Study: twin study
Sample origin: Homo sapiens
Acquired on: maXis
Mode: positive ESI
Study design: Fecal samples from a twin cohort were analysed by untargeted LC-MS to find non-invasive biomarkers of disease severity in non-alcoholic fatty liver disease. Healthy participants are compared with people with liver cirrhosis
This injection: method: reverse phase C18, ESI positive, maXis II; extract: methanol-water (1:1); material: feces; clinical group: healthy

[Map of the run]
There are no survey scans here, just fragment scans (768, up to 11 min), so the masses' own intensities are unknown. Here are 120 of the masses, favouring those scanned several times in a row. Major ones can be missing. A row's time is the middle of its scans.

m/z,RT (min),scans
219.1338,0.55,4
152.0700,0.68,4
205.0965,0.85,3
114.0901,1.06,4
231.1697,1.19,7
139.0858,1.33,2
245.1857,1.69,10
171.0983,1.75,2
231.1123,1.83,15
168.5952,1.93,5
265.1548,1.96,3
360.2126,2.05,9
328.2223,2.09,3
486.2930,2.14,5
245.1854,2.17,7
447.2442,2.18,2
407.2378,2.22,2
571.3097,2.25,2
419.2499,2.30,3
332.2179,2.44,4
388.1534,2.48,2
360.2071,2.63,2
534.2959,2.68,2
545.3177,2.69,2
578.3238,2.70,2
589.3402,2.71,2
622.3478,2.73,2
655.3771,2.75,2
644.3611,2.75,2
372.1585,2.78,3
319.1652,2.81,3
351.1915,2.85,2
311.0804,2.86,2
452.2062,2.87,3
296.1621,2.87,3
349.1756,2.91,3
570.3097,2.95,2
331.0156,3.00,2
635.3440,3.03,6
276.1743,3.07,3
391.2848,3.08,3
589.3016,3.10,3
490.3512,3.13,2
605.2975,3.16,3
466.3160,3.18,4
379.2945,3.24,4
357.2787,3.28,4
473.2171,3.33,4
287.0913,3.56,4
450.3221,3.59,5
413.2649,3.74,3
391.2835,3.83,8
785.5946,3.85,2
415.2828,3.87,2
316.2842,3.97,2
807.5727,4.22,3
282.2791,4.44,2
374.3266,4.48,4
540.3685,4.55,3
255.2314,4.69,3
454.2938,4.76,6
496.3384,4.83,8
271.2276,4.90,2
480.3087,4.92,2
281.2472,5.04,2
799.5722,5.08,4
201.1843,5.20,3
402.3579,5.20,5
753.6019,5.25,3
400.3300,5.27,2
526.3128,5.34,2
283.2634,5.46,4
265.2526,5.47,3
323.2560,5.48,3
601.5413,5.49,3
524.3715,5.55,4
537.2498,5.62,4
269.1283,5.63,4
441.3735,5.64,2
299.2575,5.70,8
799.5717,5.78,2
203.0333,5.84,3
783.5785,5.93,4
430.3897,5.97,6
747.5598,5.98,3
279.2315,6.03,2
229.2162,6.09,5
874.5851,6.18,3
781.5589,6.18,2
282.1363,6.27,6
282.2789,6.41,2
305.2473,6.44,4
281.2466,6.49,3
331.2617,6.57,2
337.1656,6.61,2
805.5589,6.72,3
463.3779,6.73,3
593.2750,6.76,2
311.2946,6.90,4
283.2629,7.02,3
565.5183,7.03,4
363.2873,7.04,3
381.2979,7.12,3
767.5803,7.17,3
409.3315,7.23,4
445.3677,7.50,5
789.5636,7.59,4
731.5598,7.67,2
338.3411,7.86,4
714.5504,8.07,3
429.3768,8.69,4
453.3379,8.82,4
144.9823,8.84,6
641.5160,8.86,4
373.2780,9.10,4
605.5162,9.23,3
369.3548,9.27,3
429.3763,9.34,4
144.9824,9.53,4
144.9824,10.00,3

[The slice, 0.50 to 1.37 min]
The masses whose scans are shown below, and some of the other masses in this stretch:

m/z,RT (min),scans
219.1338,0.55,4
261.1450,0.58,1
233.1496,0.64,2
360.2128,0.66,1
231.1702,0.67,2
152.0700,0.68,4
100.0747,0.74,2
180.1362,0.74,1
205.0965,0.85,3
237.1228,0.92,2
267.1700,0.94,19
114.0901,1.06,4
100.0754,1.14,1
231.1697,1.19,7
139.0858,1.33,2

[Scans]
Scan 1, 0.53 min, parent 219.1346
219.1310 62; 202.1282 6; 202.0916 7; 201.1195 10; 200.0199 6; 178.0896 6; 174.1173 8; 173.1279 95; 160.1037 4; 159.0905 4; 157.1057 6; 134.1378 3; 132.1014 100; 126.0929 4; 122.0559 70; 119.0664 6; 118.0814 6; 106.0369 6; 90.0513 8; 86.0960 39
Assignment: [M+H]+ of C9H18N2O4; a weak lead is Serylleucine, CC(C)CC(NC(=O)C(N)CO)C(=O)O or something close to it. Likely class: Carboxylic acids and derivatives.
Annotated peaks: 86.0960: C5H12N+; 132.1014: C6H14NO2+; 173.1279: C8H17N2O2+; 219.1310: C9H19N2O4+ (precursor)

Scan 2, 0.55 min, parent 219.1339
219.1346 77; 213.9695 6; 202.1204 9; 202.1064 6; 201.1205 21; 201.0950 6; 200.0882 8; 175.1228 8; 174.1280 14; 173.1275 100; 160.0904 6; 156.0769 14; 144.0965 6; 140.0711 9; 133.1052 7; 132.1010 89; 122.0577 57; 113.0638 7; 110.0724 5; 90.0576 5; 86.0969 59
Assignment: [M+H]+ of C9H18N2O4; a weak lead is Serylleucine, CC(C)CC(NC(=O)C(N)CO)C(=O)O or something close to it. Likely class: Carboxylic acids and derivatives.
Annotated peaks: 86.0969: C5H12N+; 132.1010: C6H14NO2+; 140.0711: C7H10NO2+; 173.1275: C8H17N2O2+; 201.1205: C9H17N2O3+; 202.1064: C9H16NO4+; 219.1346: C9H19N2O4+ (precursor)

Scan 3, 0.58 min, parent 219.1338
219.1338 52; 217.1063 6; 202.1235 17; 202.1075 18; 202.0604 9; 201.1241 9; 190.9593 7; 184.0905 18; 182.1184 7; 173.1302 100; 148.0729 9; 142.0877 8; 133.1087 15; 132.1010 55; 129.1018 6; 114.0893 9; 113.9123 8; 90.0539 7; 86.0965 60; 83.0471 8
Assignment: Likely formula C9H18N2O4 ([M+H]+, ion C9H19N2O4+). Likely class: Carboxylic acids and derivatives. A better scan would help confirm this.
Candidates for C9H18N2O4 [M+H]+, with the chance of each: Serylleucine, CC(C)CC(NC(=O)C(N)CO)C(=O)O: 0.14; CC(C)CC(NC(=O)C(O)CN)C(=O)O: 0.08; other: 0.78
Annotated peaks: 86.0965: C5H12N+; 90.0539: C3H8NO2+; 114.0893: C6H12NO+; 129.1018: C6H13N2O+; 132.1010: C6H14NO2+; 202.1075: C9H16NO4+; 219.1338: C9H19N2O4+ (precursor)

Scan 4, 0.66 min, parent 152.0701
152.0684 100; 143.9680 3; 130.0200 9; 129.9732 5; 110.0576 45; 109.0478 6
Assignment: Ion formula C8H10NO2+; adduct and structure open.

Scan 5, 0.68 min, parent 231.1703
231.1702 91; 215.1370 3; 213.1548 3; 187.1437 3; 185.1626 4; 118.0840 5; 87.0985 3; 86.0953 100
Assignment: [M+H]+ of C11H22N2O3; probably ValylIsoleucine, CCC(C)C(NC(=O)C(N)C(C)C)C(=O)O or a near isomer. Likely class: Carboxylic acids and derivatives. A better scan would help confirm this.
Annotated peaks: 86.0953: C5H12N+; 185.1626: C10H21N2O+; 231.1702: C11H23N2O3+ (precursor)

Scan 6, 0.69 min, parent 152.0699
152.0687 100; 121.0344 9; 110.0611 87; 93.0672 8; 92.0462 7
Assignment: Ion formula C8H10NO2+; adduct and structure open. A better scan would help confirm this.

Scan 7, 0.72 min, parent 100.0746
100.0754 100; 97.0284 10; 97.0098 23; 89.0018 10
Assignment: Best ion formula, uncertain: C5H10NO+. A better scan would help confirm this.

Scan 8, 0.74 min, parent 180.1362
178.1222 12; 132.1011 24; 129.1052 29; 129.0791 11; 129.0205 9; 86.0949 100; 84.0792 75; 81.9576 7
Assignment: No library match. No formula scored well. By mass alone: 86.0949 C5H12N+, 84.0792 C5H10N+. Possible markers: 86.0949 (leucine or isoleucine immonium), 84.0792 (lysine or pipecolate immonium).

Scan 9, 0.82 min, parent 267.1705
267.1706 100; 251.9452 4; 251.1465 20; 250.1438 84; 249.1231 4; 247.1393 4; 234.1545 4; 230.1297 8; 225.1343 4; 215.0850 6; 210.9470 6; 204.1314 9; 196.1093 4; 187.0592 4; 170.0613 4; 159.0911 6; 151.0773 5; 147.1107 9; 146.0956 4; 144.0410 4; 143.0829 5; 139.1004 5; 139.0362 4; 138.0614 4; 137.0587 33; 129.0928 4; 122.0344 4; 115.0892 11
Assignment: Likely formula C14H22N2O3 ([M+H]+, ion C14H23N2O3+).
Annotated peaks: 137.0587: C8H9O2+; 146.0956: C10H12N+; 147.1107: C6H15N2O2+; 196.1093: C14H14N+; 250.1438: C14H20NO3+; 267.1706: C14H23N2O3+ (precursor)

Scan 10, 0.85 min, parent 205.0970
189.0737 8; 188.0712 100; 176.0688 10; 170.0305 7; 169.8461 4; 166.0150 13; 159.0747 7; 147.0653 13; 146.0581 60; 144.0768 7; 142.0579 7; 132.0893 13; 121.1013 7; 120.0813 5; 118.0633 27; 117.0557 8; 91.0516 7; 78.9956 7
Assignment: [M+H]+ of C11H12N2O2, probably Tryptophan, NC(Cc1c[nH]c2ccccc12)C(=O)O. Likely class: Indoles and derivatives.
Candidates for C11H12N2O2 [M+H]+, with the chance of each: Tryptophan, NC(Cc1c[nH]c2ccccc12)C(=O)O: 0.80; other: 0.20
Annotated peaks: 118.0633: C8H8N+ (piece *c1c[nH]c2ccccc12); 120.0813: C8H10N+; 121.1013: C9H13+; 146.0581: C9H8NO+; 176.0688: C10H10NO2+; 188.0712: C11H10NO2+

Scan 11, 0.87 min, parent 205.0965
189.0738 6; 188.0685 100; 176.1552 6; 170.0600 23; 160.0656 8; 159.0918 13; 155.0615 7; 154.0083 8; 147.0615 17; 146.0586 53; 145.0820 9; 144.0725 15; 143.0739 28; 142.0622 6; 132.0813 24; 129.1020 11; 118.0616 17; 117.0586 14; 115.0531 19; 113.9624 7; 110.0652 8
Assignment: [M+H]+ of C11H12N2O2, probably Tryptophan, NC(Cc1c[nH]c2ccccc12)C(=O)O. Likely class: Indoles and derivatives. A better scan would help confirm this.
Candidates for C11H12N2O2 [M+H]+, with the chance of each: Tryptophan, NC(Cc1c[nH]c2ccccc12)C(=O)O: 0.87; other: 0.13
Annotated peaks: 115.0531: C9H7+; 132.0813: C9H10N+ (piece *Cc1c[nH]c2ccccc12); 146.0586: C9H8NO+; 159.0918: C10H11N2+ tryptophan immonium; 170.0600: C11H8NO+; 188.0685: C11H10NO2+

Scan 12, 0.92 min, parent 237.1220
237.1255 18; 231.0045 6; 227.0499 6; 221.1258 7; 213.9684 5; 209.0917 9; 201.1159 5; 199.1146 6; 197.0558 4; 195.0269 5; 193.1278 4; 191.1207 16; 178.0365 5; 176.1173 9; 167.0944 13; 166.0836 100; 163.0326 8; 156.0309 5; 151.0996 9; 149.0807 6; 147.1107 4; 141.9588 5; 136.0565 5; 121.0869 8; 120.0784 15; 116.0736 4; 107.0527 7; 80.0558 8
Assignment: Best ion formula, uncertain: C12H17N2O3+. Some main peaks are unassigned, so the spectrum may be mixed.

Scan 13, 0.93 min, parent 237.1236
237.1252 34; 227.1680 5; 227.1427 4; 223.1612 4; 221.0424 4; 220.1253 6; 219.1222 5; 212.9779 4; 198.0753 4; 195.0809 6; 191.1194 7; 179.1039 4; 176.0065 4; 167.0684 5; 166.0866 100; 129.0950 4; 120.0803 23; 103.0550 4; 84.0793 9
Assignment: Likely formula C12H16N2O3 ([M+H]+, ion C12H17N2O3+). Likely class: Carboxylic acids and derivatives. A better scan would help confirm this.
Candidates for C12H16N2O3 [M+H]+, with the chance of each: Ala-phe, CC(N)C(=O)NC(Cc1ccccc1)C(=O)O: 0.23; beta-Ala-Phe, NCCC(=O)NC(Cc1ccccc1)C(=O)O: 0.05; other: 0.72
Annotated peaks: 84.0793: C5H10N+; 120.0803: C8H10N+; 166.0866: C9H12NO2+; 167.0684: C9H11O3+

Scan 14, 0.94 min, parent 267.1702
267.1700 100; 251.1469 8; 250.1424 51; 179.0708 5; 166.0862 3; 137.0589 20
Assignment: [M+H]+ of C14H22N2O3; best candidate, uncertain: COc1cc(CCC(=O)NCCCCN)ccc1O. Likely class: Phenols.
Candidates for C14H22N2O3 [M+H]+, with the chance of each: COc1cc(CCC(=O)NCCCCN)ccc1O: 0.70; other: 0.30
Annotated peaks: 137.0589: C8H9O2+; 166.0862: C9H12NO2+; 179.0708: C10H11O3+; 250.1424: C14H20NO3+; 267.1700: C14H23N2O3+ (precursor)

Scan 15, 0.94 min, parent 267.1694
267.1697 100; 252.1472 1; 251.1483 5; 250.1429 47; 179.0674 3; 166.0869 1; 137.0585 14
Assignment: [M+H]+ of C14H22N2O3, probably COc1cc(CCC(=O)NCCCCN)ccc1O. Likely class: Phenols.
Candidates for C14H22N2O3 [M+H]+, with the chance of each: COc1cc(CCC(=O)NCCCCN)ccc1O: 0.71; other: 0.29
Annotated peaks: 137.0585: C8H9O2+ (piece *Cc1ccc(O)c(OC)c1); 250.1429: C14H20NO3+; 267.1697: C14H23N2O3+ (precursor)

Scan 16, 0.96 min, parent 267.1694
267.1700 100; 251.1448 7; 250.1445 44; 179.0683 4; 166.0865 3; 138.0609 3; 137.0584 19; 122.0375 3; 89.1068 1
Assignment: [M+H]+ of C14H22N2O3, probably COc1cc(CCC(=O)NCCCCN)ccc1O. Likely class: Phenols.
Candidates for C14H22N2O3 [M+H]+, with the chance of each: COc1cc(CCC(=O)NCCCCN)ccc1O: 0.70; other: 0.30
Annotated peaks: 137.0584: C8H9O2+ (piece *Cc1ccc(O)c(OC)c1); 166.0865: C9H12NO2+; 179.0683: C10H11O3+ (piece *C(=O)CCc1ccc(O)c(OC)c1); 250.1445: C14H20NO3+; 267.1700: C14H23N2O3+ (precursor)

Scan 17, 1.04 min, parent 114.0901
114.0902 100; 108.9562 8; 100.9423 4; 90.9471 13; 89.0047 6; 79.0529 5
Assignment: Ion formula C6H12NO+; adduct and structure open. A better scan would help confirm this.

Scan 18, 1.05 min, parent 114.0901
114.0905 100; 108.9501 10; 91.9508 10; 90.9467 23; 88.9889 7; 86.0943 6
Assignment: Ion formula C6H12NO+; adduct and structure open. A better scan would help confirm this.

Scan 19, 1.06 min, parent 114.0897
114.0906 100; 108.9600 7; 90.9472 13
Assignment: Likely inorganic or metal-containing ion. A better scan would help confirm this.

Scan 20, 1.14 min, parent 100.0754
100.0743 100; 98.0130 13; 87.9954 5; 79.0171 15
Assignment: Best ion formula, uncertain: C5H10NO+.

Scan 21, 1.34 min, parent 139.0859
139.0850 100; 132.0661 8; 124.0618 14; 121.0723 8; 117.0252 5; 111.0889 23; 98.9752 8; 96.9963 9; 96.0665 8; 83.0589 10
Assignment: Likely formula C7H10N2O ([M+H]+, ion C7H11N2O+).

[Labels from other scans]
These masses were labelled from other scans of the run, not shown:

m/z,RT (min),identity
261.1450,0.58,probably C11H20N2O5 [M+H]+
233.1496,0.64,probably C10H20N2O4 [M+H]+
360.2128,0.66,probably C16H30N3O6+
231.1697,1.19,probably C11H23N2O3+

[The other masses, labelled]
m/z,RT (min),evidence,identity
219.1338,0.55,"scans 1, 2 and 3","tentatively Serylleucine or an isomer, C9H18N2O4 [M+H]+"
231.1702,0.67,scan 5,"likely ValylIsoleucine or an isomer, C11H22N2O3 [M+H]+"
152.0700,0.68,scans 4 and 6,probably C8H10NO2+
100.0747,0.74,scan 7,tentatively C5H10NO+
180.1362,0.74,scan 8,unassigned
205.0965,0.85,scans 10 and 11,"likely Tryptophan, C11H12N2O2 [M+H]+"
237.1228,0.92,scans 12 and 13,probably C12H16N2O3 [M+H]+
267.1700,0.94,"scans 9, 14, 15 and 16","likely COc1cc(CCC(=O)NCCCCN)ccc1O, C14H22N2O3 [M+H]+"
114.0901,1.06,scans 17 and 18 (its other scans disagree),probably C6H12NO+
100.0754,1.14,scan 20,tentatively C5H10NO+
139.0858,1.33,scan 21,probably C7H10N2O [M+H]+